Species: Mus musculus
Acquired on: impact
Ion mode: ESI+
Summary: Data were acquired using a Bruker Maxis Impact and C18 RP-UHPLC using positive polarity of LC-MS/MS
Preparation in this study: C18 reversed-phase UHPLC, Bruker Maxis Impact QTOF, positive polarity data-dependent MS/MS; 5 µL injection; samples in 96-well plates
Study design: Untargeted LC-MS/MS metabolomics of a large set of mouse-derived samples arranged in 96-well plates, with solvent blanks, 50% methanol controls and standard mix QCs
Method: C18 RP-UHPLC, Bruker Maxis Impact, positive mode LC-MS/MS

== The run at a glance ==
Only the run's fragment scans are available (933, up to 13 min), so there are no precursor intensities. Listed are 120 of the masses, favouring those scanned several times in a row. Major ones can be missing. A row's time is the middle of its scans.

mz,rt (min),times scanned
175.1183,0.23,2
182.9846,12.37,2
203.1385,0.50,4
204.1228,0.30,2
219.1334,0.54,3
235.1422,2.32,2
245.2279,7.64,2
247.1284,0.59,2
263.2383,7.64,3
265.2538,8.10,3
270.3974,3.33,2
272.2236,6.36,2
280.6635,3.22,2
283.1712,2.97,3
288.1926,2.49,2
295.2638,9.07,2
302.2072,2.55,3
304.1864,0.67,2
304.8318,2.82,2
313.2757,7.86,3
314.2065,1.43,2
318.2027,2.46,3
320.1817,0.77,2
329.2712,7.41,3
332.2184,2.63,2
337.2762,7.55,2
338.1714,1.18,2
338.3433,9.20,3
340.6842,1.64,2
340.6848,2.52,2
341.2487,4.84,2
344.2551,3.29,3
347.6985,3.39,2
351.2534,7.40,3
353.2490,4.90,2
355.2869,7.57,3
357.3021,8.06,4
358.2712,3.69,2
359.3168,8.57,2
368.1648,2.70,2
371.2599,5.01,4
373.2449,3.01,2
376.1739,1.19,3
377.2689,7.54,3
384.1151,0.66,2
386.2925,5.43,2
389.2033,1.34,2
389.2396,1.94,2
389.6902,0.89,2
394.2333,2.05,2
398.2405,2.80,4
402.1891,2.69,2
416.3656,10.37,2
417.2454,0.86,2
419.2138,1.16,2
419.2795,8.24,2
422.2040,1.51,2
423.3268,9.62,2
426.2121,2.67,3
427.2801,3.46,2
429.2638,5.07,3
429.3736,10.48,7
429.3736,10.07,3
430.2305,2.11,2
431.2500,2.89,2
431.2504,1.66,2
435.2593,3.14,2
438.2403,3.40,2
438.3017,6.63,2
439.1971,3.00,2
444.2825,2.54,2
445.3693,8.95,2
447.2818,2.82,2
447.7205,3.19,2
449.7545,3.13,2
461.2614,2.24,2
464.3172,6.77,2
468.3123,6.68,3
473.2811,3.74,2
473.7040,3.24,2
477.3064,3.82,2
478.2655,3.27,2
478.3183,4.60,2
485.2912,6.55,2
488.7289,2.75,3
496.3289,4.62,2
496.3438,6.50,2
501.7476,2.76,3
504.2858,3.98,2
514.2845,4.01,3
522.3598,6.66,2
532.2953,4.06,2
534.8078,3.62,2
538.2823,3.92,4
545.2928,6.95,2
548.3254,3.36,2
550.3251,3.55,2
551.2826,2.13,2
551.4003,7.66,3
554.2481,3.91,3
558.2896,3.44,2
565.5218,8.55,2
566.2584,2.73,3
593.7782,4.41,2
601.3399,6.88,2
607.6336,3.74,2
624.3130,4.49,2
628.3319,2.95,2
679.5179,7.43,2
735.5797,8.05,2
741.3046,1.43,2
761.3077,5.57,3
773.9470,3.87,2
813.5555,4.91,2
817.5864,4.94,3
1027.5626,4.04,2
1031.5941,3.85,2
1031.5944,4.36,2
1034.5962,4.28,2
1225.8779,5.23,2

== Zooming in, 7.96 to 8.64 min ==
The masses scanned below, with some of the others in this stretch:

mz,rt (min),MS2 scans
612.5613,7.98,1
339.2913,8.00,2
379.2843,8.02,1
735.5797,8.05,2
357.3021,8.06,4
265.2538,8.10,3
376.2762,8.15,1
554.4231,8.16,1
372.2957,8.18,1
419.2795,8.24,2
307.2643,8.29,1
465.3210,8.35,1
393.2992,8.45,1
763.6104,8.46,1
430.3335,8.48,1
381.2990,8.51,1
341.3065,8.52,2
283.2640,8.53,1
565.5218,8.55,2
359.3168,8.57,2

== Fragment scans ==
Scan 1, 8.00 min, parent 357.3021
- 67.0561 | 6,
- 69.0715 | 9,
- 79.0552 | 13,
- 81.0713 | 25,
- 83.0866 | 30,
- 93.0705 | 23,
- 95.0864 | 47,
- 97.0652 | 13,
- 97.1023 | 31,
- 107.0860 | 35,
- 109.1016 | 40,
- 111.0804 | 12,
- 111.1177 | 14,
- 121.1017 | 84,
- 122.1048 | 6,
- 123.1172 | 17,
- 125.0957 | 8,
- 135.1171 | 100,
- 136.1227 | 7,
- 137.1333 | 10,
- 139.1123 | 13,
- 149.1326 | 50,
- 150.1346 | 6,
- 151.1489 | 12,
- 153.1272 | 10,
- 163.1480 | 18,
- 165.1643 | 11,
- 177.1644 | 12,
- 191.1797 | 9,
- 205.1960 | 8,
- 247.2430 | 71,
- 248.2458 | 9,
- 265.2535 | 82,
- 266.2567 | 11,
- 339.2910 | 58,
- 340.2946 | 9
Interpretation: [M+H]+ of MG 18:1, C21H40O4; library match, given at the level the spectrum supports. Double-bond position and branching are not determined.
Assigned peaks: m/z 81.0713 C6H9+; m/z 83.0866 C6H11+; m/z 93.0705 C7H9+; m/z 95.0864 C7H11+; m/z 97.0652 C6H9O+; m/z 97.1023 C7H13+; m/z 107.0860 C8H11+; m/z 109.1016 C8H13+; m/z 111.0804 C7H11O+; m/z 111.1177 C8H15+; m/z 121.1017 C9H13+; m/z 123.1172 C9H15+; m/z 125.0957 C8H13O+; m/z 135.1171 C10H15+; m/z 137.1333 C10H17+; m/z 139.1123 C9H15O+; m/z 149.1326 C11H17+; m/z 151.1489 C11H19+; m/z 153.1272 C10H17O+; m/z 163.1480 C12H19+; m/z 165.1643 C12H21+; m/z 177.1644 C13H21+; m/z 191.1797 C14H23+; m/z 247.2430 C18H31+; m/z 265.2535 C18H33O+ (loss of C3H8O3); m/z 339.2910 C21H39O3+ (loss of H2O)

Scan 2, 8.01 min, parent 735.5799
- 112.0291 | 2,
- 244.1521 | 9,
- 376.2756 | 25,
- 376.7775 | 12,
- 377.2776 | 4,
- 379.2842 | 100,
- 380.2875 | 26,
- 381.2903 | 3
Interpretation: Elutes with scan 1, and together they fit one molecule, C21H40O4, as [M+H]+ there and [2M+Na]+ here. The ion is then C42H80NaO8+.

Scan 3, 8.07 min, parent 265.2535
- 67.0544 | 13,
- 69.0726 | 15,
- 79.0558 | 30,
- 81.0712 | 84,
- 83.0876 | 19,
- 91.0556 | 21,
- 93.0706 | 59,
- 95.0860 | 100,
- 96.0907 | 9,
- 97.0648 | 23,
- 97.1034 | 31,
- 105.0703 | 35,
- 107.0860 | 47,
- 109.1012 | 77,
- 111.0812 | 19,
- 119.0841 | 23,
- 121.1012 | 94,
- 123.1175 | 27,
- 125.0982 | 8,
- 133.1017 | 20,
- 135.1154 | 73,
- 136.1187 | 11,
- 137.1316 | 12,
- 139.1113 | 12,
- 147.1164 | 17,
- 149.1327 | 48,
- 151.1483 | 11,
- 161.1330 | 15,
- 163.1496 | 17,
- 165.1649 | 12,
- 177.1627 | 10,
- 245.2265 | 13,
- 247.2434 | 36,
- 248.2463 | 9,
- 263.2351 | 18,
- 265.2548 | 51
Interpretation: Ion formula C18H33O+; adduct and structure open. (p = 1.00).
Assigned peaks: m/z 67.0544 C5H7+; m/z 79.0558 C6H7+; m/z 81.0712 C6H9+; m/z 91.0556 C7H7+; m/z 93.0706 C7H9+; m/z 95.0860 C7H11+; m/z 97.0648 C6H9O+; m/z 105.0703 C8H9+; m/z 107.0860 C8H11+; m/z 109.1012 C8H13+; m/z 111.0812 C7H11O+; m/z 121.1012 C9H13+; m/z 123.1175 C9H15+; m/z 133.1017 C10H13+; m/z 137.1316 C10H17+; m/z 139.1113 C9H15O+; m/z 149.1327 C11H17+; m/z 151.1483 C11H19+; m/z 163.1496 C12H19+; m/z 165.1649 C12H21+; m/z 177.1627 C13H21+ (loss of C5H12O); m/z 247.2434 C18H31+ (loss of H2O); m/z 265.2548 C18H33O+ precursor

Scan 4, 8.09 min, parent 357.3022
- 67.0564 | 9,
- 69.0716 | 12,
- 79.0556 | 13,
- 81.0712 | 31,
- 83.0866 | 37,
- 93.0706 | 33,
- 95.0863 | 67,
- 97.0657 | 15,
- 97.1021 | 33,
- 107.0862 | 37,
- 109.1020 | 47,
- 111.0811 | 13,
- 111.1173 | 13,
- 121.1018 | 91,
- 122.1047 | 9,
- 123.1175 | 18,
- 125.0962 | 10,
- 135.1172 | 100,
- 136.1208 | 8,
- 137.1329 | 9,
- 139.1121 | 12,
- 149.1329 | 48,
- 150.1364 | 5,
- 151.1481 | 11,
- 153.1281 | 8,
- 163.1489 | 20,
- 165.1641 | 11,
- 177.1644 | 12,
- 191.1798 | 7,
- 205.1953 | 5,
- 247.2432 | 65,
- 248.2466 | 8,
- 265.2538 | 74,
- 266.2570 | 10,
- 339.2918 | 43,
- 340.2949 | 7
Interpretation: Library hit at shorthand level: MG 18:1 | C21H40O4 | [M+H]+.
Assigned peaks: m/z 81.0712 C6H9+; m/z 83.0866 C6H11+; m/z 93.0706 C7H9+; m/z 95.0863 C7H11+; m/z 97.0657 C6H9O+; m/z 97.1021 C7H13+; m/z 107.0862 C8H11+; m/z 109.1020 C8H13+; m/z 111.0811 C7H11O+; m/z 111.1173 C8H15+; m/z 121.1018 C9H13+; m/z 123.1175 C9H15+; m/z 125.0962 C8H13O+; m/z 135.1172 C10H15+; m/z 137.1329 C10H17+; m/z 139.1121 C9H15O+; m/z 149.1329 C11H17+; m/z 151.1481 C11H19+; m/z 153.1281 C10H17O+; m/z 163.1489 C12H19+; m/z 165.1641 C12H21+; m/z 177.1644 C13H21+; m/z 191.1798 C14H23+; m/z 247.2432 C18H31+; m/z 265.2538 C18H33O+ (loss of C3H8O3); m/z 339.2918 C21H39O3+ (loss of H2O)

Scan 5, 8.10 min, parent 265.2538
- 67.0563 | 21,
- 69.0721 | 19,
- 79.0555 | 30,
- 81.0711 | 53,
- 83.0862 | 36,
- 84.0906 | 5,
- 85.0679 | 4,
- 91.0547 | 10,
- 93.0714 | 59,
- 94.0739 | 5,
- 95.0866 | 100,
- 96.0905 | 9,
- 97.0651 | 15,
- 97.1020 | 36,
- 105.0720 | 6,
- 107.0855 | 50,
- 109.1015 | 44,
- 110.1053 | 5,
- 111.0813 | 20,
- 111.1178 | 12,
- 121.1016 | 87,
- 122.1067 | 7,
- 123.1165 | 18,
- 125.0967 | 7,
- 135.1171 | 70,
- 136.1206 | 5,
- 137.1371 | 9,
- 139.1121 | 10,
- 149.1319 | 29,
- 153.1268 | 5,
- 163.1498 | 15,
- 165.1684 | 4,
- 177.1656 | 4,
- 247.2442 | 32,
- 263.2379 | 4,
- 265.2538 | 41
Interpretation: Ion formula C18H33O+; adduct and structure open. (p = 1.00).
Assigned peaks: m/z 79.0555 C6H7+; m/z 81.0711 C6H9+; m/z 83.0862 C6H11+; m/z 91.0547 C7H7+; m/z 93.0714 C7H9+; m/z 95.0866 C7H11+; m/z 97.0651 C6H9O+; m/z 97.1020 C7H13+; m/z 107.0855 C8H11+; m/z 109.1015 C8H13+; m/z 111.0813 C7H11O+; m/z 111.1178 C8H15+; m/z 121.1016 C9H13+; m/z 123.1165 C9H15+; m/z 125.0967 C8H13O+; m/z 135.1171 C10H15+; m/z 139.1121 C9H15O+; m/z 149.1319 C11H17+; m/z 153.1268 C10H17O+; m/z 163.1498 C12H19+; m/z 177.1656 C13H21+ (loss of C5H12O); m/z 247.2442 C18H31+ (loss of H2O); m/z 265.2538 C18H33O+ precursor

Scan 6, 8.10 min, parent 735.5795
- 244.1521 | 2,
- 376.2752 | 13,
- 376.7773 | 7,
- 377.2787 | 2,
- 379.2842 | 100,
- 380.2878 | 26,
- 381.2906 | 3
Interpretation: Comes out with scan 1, and the two masses fit one molecule, C21H40O4, as [M+H]+ there and [2M+Na]+ here. So this ion is probably C42H80NaO8+.

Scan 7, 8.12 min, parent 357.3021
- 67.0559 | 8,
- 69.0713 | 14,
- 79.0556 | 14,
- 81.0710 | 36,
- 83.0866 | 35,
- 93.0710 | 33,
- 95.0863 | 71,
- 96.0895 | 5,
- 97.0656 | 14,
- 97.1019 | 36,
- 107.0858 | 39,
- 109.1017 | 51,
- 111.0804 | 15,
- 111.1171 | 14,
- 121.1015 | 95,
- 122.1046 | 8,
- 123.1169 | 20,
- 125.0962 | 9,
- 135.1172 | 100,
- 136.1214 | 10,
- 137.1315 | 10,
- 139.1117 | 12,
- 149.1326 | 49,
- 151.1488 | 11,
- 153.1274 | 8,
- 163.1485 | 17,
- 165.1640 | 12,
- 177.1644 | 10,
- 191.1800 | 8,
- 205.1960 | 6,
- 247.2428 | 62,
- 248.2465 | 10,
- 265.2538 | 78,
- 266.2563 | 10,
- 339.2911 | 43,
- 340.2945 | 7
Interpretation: C21H40O4, seen as [M+H]+: MG 18:1. The chain is known only by its carbons and double bonds.
Assigned peaks: m/z 81.0710 C6H9+; m/z 83.0866 C6H11+; m/z 93.0710 C7H9+; m/z 95.0863 C7H11+; m/z 97.0656 C6H9O+; m/z 97.1019 C7H13+; m/z 107.0858 C8H11+; m/z 109.1017 C8H13+; m/z 111.0804 C7H11O+; m/z 111.1171 C8H15+; m/z 121.1015 C9H13+; m/z 123.1169 C9H15+; m/z 125.0962 C8H13O+; m/z 135.1172 C10H15+; m/z 137.1315 C10H17+; m/z 139.1117 C9H15O+; m/z 149.1326 C11H17+; m/z 151.1488 C11H19+; m/z 153.1274 C10H17O+; m/z 163.1485 C12H19+; m/z 165.1640 C12H21+; m/z 177.1644 C13H21+; m/z 191.1800 C14H23+; m/z 247.2428 C18H31+; m/z 265.2538 C18H33O+ (loss of C3H8O3); m/z 339.2911 C21H39O3+ (loss of H2O)

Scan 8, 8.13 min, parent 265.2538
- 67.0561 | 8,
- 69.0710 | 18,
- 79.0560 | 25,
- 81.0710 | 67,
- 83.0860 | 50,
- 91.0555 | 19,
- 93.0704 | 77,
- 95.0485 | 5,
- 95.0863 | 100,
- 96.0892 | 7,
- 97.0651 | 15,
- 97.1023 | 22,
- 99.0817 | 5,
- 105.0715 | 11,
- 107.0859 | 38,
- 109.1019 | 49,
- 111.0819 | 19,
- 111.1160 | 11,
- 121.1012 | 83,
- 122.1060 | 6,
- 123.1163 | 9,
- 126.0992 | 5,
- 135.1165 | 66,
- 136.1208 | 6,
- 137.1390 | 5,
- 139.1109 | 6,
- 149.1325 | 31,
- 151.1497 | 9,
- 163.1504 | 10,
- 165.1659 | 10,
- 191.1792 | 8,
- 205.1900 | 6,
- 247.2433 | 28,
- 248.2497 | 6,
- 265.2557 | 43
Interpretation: Ion formula C18H33O+; adduct and structure open. (p = 1.00).
Assigned peaks: m/z 69.0710 C5H9+; m/z 81.0710 C6H9+; m/z 83.0860 C6H11+; m/z 91.0555 C7H7+; m/z 93.0704 C7H9+; m/z 95.0485 C6H7O+; m/z 95.0863 C7H11+; m/z 97.0651 C6H9O+; m/z 97.1023 C7H13+; m/z 99.0817 C6H11O+; m/z 105.0715 C8H9+; m/z 107.0859 C8H11+; m/z 109.1019 C8H13+; m/z 111.0819 C7H11O+; m/z 111.1160 C8H15+; m/z 121.1012 C9H13+; m/z 123.1163 C9H15+; m/z 135.1165 C10H15+; m/z 139.1109 C9H15O+; m/z 149.1325 C11H17+; m/z 151.1497 C11H19+; m/z 191.1792 C14H23+ (loss of C4H10O); m/z 247.2433 C18H31+ (loss of H2O); m/z 265.2557 C18H33O+ precursor

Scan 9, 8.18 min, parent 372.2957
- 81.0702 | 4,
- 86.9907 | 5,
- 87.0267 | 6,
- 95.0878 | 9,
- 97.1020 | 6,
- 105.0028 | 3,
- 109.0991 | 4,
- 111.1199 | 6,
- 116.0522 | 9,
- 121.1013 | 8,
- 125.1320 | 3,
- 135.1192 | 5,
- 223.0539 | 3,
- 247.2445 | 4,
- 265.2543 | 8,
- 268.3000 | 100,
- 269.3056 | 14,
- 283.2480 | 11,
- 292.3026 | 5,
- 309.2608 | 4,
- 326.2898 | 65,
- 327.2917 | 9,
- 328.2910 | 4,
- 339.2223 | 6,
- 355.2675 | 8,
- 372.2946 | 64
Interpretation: Likely formula C21H41NO2S ([M+H]+, ion C21H42NO2S+). (p = 0.93).
Assigned peaks: m/z 86.9907 C3H3OS+; m/z 87.0267 C4H7S+; m/z 97.1020 C7H13+; m/z 116.0522 C5H10NS+; m/z 121.1013 C9H13+; m/z 265.2543 C18H33O+; m/z 268.3000 C18H38N+; m/z 283.2480 C18H35S+ (loss of C3H7NO2); m/z 292.3026 C20H38N+ (loss of CH4O2S); m/z 326.2898 C20H40NS+ (loss of CH2O2); m/z 355.2675 C21H39O2S+ (loss of NH3); m/z 372.2946 C21H42NO2S+ precursor
Structure candidates for C21H41NO2S [M+H]+, most likely first: CCCCCCCCCCCCCCCCCC1NC(C(=O)O)CS1 (in silico): 0.22; something else: 0.78

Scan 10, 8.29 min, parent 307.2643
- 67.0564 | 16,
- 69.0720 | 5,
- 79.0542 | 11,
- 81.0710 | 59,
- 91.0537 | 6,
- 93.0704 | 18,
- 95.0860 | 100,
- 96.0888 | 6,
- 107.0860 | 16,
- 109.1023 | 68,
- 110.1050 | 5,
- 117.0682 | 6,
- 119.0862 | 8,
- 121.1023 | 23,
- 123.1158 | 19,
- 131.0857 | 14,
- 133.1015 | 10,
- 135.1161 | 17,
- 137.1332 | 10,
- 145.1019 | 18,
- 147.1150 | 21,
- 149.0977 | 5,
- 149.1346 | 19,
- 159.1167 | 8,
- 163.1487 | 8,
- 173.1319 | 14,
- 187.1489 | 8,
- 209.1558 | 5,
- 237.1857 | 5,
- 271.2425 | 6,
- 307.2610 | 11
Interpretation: Likely formula C20H34O2 ([M+H]+, ion C20H35O2+). (p = 0.94).
Assigned peaks: m/z 79.0542 C6H7+; m/z 81.0710 C6H9+; m/z 91.0537 C7H7+; m/z 93.0704 C7H9+; m/z 95.0860 C7H11+; m/z 107.0860 C8H11+; m/z 109.1023 C8H13+; m/z 119.0862 C9H11+; m/z 121.1023 C9H13+; m/z 123.1158 C9H15+; m/z 131.0857 C10H11+; m/z 133.1015 C10H13+; m/z 135.1161 C10H15+; m/z 137.1332 C10H17+; m/z 145.1019 C11H13+; m/z 149.0977 C10H13O+; m/z 159.1167 C12H15+; m/z 163.1487 C12H19+; m/z 209.1558 C13H21O2+ (loss of C7H14); m/z 237.1857 C15H25O2+ (loss of C5H10); m/z 271.2425 C20H31+ (loss of 2 H2O); m/z 307.2610 C20H35O2+ precursor

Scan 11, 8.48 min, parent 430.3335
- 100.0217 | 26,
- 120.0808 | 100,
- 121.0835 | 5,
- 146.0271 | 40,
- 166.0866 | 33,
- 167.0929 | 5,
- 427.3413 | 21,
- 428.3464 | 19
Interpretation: Ion formula C27H44NO3+; adduct and structure open. (p = 0.99).
Assigned peaks: m/z 166.0866 C9H12NO2+

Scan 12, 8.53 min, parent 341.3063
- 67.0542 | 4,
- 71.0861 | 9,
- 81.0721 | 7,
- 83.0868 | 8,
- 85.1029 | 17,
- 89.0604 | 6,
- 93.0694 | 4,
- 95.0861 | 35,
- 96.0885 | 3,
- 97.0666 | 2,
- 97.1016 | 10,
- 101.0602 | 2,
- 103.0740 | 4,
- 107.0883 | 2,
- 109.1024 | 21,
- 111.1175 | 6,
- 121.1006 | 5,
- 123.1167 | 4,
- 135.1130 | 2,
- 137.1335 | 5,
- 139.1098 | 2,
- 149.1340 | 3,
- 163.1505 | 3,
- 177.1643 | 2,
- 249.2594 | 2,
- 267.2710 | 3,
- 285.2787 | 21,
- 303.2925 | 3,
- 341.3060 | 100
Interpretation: Ion formula C21H41O3+; adduct and structure open. (p = 1.00).
Assigned peaks: m/z 67.0542 C5H7+; m/z 71.0861 C5H11+; m/z 83.0868 C6H11+; m/z 85.1029 C6H13+; m/z 93.0694 C7H9+; m/z 95.0861 C7H11+; m/z 97.1016 C7H13+; m/z 101.0602 C5H9O2+; m/z 109.1024 C8H13+; m/z 111.1175 C8H15+; m/z 121.1006 C9H13+; m/z 123.1167 C9H15+; m/z 137.1335 C10H17+; m/z 149.1340 C11H17+; m/z 177.1643 C13H21+; m/z 249.2594 C18H33+ (loss of C3H8O3); m/z 267.2710 C18H35O+ (loss of C3H6O2); m/z 285.2787 C18H37O2+ (loss of C3H4O); m/z 303.2925 C18H39O3+ (loss of C3H2); m/z 341.3060 C21H41O3+ precursor

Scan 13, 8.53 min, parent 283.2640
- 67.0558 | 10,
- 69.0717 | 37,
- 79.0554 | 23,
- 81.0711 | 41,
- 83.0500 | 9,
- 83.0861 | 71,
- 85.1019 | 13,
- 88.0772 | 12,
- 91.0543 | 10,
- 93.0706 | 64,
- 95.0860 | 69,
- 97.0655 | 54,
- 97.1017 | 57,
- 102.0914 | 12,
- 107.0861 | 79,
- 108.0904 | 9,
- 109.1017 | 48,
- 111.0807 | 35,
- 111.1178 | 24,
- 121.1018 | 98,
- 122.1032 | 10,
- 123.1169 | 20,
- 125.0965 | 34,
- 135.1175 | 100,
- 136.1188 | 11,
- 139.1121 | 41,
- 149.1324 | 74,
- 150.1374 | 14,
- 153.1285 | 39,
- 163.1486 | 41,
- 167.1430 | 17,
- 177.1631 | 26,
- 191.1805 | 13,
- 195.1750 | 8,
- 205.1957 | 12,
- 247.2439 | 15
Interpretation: Likely formula C18H34O2 ([M+H]+, ion C18H35O2+). (p = 0.86). Likely class: Fatty Acyls.
Assigned peaks: m/z 67.0558 C5H7+; m/z 79.0554 C6H7+; m/z 81.0711 C6H9+; m/z 83.0500 C5H7O+; m/z 83.0861 C6H11+; m/z 85.1019 C6H13+; m/z 91.0543 C7H7+; m/z 93.0706 C7H9+; m/z 95.0860 C7H11+; m/z 97.0655 C6H9O+; m/z 97.1017 C7H13+; m/z 107.0861 C8H11+; m/z 109.1017 C8H13+; m/z 111.0807 C7H11O+; m/z 111.1178 C8H15+; m/z 121.1018 C9H13+; m/z 123.1169 C9H15+; m/z 125.0965 C8H13O+; m/z 135.1175 C10H15+; m/z 139.1121 C9H15O+; m/z 149.1324 C11H17+; m/z 153.1285 C10H17O+; m/z 167.1430 C11H19O+; m/z 195.1750 C13H23O+ (loss of C5H12O); m/z 205.1957 C15H25+; m/z 247.2439 C18H31+ (loss of 2 H2O)

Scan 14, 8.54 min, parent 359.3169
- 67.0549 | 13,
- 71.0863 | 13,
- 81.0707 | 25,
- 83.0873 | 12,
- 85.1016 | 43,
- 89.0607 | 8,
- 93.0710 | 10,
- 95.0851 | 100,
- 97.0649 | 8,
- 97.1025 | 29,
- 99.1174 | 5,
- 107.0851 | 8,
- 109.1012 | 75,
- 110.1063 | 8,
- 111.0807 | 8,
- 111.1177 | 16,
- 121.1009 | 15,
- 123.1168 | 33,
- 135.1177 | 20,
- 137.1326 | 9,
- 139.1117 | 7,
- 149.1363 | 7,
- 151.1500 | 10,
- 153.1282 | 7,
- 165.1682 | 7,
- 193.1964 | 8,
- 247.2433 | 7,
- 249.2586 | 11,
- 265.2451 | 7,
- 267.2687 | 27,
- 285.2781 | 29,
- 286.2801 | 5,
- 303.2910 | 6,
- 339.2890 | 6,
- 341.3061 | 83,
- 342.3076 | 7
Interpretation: C21H42O4, [M+H]+: MG 18:0 or an isomer (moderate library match).
Assigned peaks: m/z 67.0549 C5H7+; m/z 71.0863 C5H11+; m/z 81.0707 C6H9+; m/z 85.1016 C6H13+; m/z 95.0851 C7H11+; m/z 97.1025 C7H13+; m/z 99.1174 C7H15+; m/z 107.0851 C8H11+; m/z 109.1012 C8H13+; m/z 111.1177 C8H15+; m/z 121.1009 C9H13+; m/z 123.1168 C9H15+; m/z 135.1177 C10H15+; m/z 137.1326 C10H17+; m/z 151.1500 C11H19+; m/z 249.2586 C18H33+; m/z 267.2687 C18H35O+ (loss of C3H8O3); m/z 285.2781 C18H37O2+ (loss of C3H6O2); m/z 341.3061 C21H41O3+ (loss of H2O)

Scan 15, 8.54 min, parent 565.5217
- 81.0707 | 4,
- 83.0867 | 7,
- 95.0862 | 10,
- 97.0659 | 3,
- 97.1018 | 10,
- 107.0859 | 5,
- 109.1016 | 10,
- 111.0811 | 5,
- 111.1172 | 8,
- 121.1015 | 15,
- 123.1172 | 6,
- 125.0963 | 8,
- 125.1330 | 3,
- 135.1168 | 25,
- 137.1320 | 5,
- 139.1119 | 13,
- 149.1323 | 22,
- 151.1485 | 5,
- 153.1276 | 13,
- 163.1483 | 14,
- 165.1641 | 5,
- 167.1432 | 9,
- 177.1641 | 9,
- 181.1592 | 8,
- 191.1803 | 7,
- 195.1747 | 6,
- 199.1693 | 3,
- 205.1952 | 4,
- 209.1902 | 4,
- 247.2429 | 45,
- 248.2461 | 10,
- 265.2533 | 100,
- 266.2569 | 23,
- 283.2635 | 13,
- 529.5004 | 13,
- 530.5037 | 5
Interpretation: Elutes with scan 13, and the two masses fit one molecule, C18H34O2, as [M+H]+ there and [2M+H]+ here. The ion is then C36H69O4+.
Assigned peaks: m/z 81.0707 C6H9+; m/z 83.0867 C6H11+; m/z 95.0862 C7H11+; m/z 97.1018 C7H13+; m/z 107.0859 C8H11+; m/z 109.1016 C8H13+; m/z 111.0811 C7H11O+; m/z 111.1172 C8H15+; m/z 121.1015 C9H13+; m/z 123.1172 C9H15+; m/z 125.0963 C8H13O+; m/z 135.1168 C10H15+; m/z 137.1320 C10H17+; m/z 139.1119 C9H15O+; m/z 149.1323 C11H17+; m/z 151.1485 C11H19+; m/z 153.1276 C10H17O+; m/z 163.1483 C12H19+; m/z 165.1641 C12H21+; m/z 167.1432 C11H19O+; m/z 177.1641 C13H21+; m/z 181.1592 C12H21O+; m/z 191.1803 C14H23+; m/z 195.1747 C13H23O+; m/z 209.1902 C14H25O+; m/z 247.2429 C18H31+; m/z 265.2533 C18H33O+; m/z 283.2635 C18H35O2+; m/z 529.5004 C36H65O2+ (loss of 2 H2O)

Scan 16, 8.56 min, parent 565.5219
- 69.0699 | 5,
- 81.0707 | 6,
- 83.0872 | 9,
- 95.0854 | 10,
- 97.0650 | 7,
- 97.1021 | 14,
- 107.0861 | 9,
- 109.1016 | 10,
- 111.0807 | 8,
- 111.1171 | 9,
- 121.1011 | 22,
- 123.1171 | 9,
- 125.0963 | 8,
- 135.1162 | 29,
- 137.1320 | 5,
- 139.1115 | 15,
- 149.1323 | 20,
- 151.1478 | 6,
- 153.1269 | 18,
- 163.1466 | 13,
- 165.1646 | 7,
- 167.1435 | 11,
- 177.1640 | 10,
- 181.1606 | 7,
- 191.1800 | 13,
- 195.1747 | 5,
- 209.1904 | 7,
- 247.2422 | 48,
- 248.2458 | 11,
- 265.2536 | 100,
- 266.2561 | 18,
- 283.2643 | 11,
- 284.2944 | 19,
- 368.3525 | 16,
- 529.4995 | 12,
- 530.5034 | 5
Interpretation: Elutes with scan 13, and together they fit one molecule, C18H34O2, as [M+H]+ there and [2M+H]+ here. So this ion is probably C36H69O4+.
Assigned peaks: m/z 69.0699 C5H9+; m/z 81.0707 C6H9+; m/z 83.0872 C6H11+; m/z 95.0854 C7H11+; m/z 97.0650 C6H9O+; m/z 97.1021 C7H13+; m/z 107.0861 C8H11+; m/z 109.1016 C8H13+; m/z 111.0807 C7H11O+; m/z 111.1171 C8H15+; m/z 121.1011 C9H13+; m/z 123.1171 C9H15+; m/z 125.0963 C8H13O+; m/z 135.1162 C10H15+; m/z 137.1320 C10H17+; m/z 139.1115 C9H15O+; m/z 149.1323 C11H17+; m/z 151.1478 C11H19+; m/z 153.1269 C10H17O+; m/z 165.1646 C12H21+; m/z 167.1435 C11H19O+; m/z 177.1640 C13H21+; m/z 181.1606 C12H21O+; m/z 191.1800 C14H23+; m/z 195.1747 C13H23O+; m/z 209.1904 C14H25O+; m/z 247.2422 C18H31+; m/z 265.2536 C18H33O+; m/z 283.2643 C18H35O2+; m/z 529.4995 C36H65O2+ (loss of 2 H2O)

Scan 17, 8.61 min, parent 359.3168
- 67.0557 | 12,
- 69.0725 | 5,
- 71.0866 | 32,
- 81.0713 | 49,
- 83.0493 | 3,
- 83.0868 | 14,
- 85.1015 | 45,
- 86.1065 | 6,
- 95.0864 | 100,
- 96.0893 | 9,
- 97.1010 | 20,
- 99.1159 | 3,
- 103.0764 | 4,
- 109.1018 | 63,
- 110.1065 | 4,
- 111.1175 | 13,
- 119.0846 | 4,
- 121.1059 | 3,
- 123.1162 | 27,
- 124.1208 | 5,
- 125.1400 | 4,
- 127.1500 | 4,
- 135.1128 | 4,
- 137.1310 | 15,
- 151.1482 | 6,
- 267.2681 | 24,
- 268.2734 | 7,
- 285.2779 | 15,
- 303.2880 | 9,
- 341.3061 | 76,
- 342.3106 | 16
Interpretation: Lipid MG 18:0 (C21H42O4, [M+H]+), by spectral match.
Assigned peaks: m/z 67.0557 C5H7+; m/z 71.0866 C5H11+; m/z 81.0713 C6H9+; m/z 83.0868 C6H11+; m/z 85.1015 C6H13+; m/z 95.0864 C7H11+; m/z 97.1010 C7H13+; m/z 99.1159 C7H15+; m/z 103.0764 C5H11O2+; m/z 109.1018 C8H13+; m/z 111.1175 C8H15+; m/z 123.1162 C9H15+; m/z 151.1482 C11H19+; m/z 267.2681 C18H35O+ (loss of C3H8O3); m/z 285.2779 C18H37O2+ (loss of C3H6O2); m/z 341.3061 C21H41O3+ (loss of H2O)

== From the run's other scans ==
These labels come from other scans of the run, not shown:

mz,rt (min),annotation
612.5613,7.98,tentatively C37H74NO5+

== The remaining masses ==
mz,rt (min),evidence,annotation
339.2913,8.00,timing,probably [M+H-H2O]+ of the molecule that gives 357.3021 (putatively MG 18:1)
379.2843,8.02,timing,probably [M+Na]+ of the molecule that gives 357.3021 (putatively MG 18:1)
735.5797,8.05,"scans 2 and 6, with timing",probably [2M+Na]+ of the molecule that gives 357.3021 (putatively MG 18:1)
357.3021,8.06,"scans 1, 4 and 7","putatively MG 18:1, C21H40O4 [M+H]+"
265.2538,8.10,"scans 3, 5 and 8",C18H33O+
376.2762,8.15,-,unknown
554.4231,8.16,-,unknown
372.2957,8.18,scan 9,probably C21H41NO2S [M+H]+
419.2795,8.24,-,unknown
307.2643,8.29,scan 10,probably C20H34O2 [M+H]+
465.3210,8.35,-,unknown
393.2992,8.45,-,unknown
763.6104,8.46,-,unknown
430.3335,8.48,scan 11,C27H44NO3+
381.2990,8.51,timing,probably [M+Na]+ of the molecule that gives 359.3168 (putatively MG 18:0)
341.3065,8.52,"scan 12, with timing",probably [M+H-H2O]+ of the molecule that gives 359.3168 (putatively MG 18:0)
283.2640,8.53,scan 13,probably C18H34O2 [M+H]+
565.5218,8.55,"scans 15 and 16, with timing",probably [2M+H]+ of the molecule that gives 283.2640 (C18H34O2)
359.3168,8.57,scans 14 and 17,"putatively MG 18:0, C21H42O4 [M+H]+"

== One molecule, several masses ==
- At 8.06 min, 4 masses probably come from one molecule, putatively MG 18:1 (C21H40O4): 357.3021 [M+H]+, 379.2843 [M+Na]+, 339.2913 [M+H-H2O]+ and 735.5797 [2M+Na]+.
- At 8.53 min, 2 masses probably come from one molecule, C18H34O2: 283.2640 [M+H]+ and 565.5218 [2M+H]+.
- At 8.57 min, 3 masses probably come from one molecule, putatively MG 18:0 (C21H42O4): 359.3168 [M+H]+, 381.2990 [M+Na]+ and 341.3065 [M+H-H2O]+.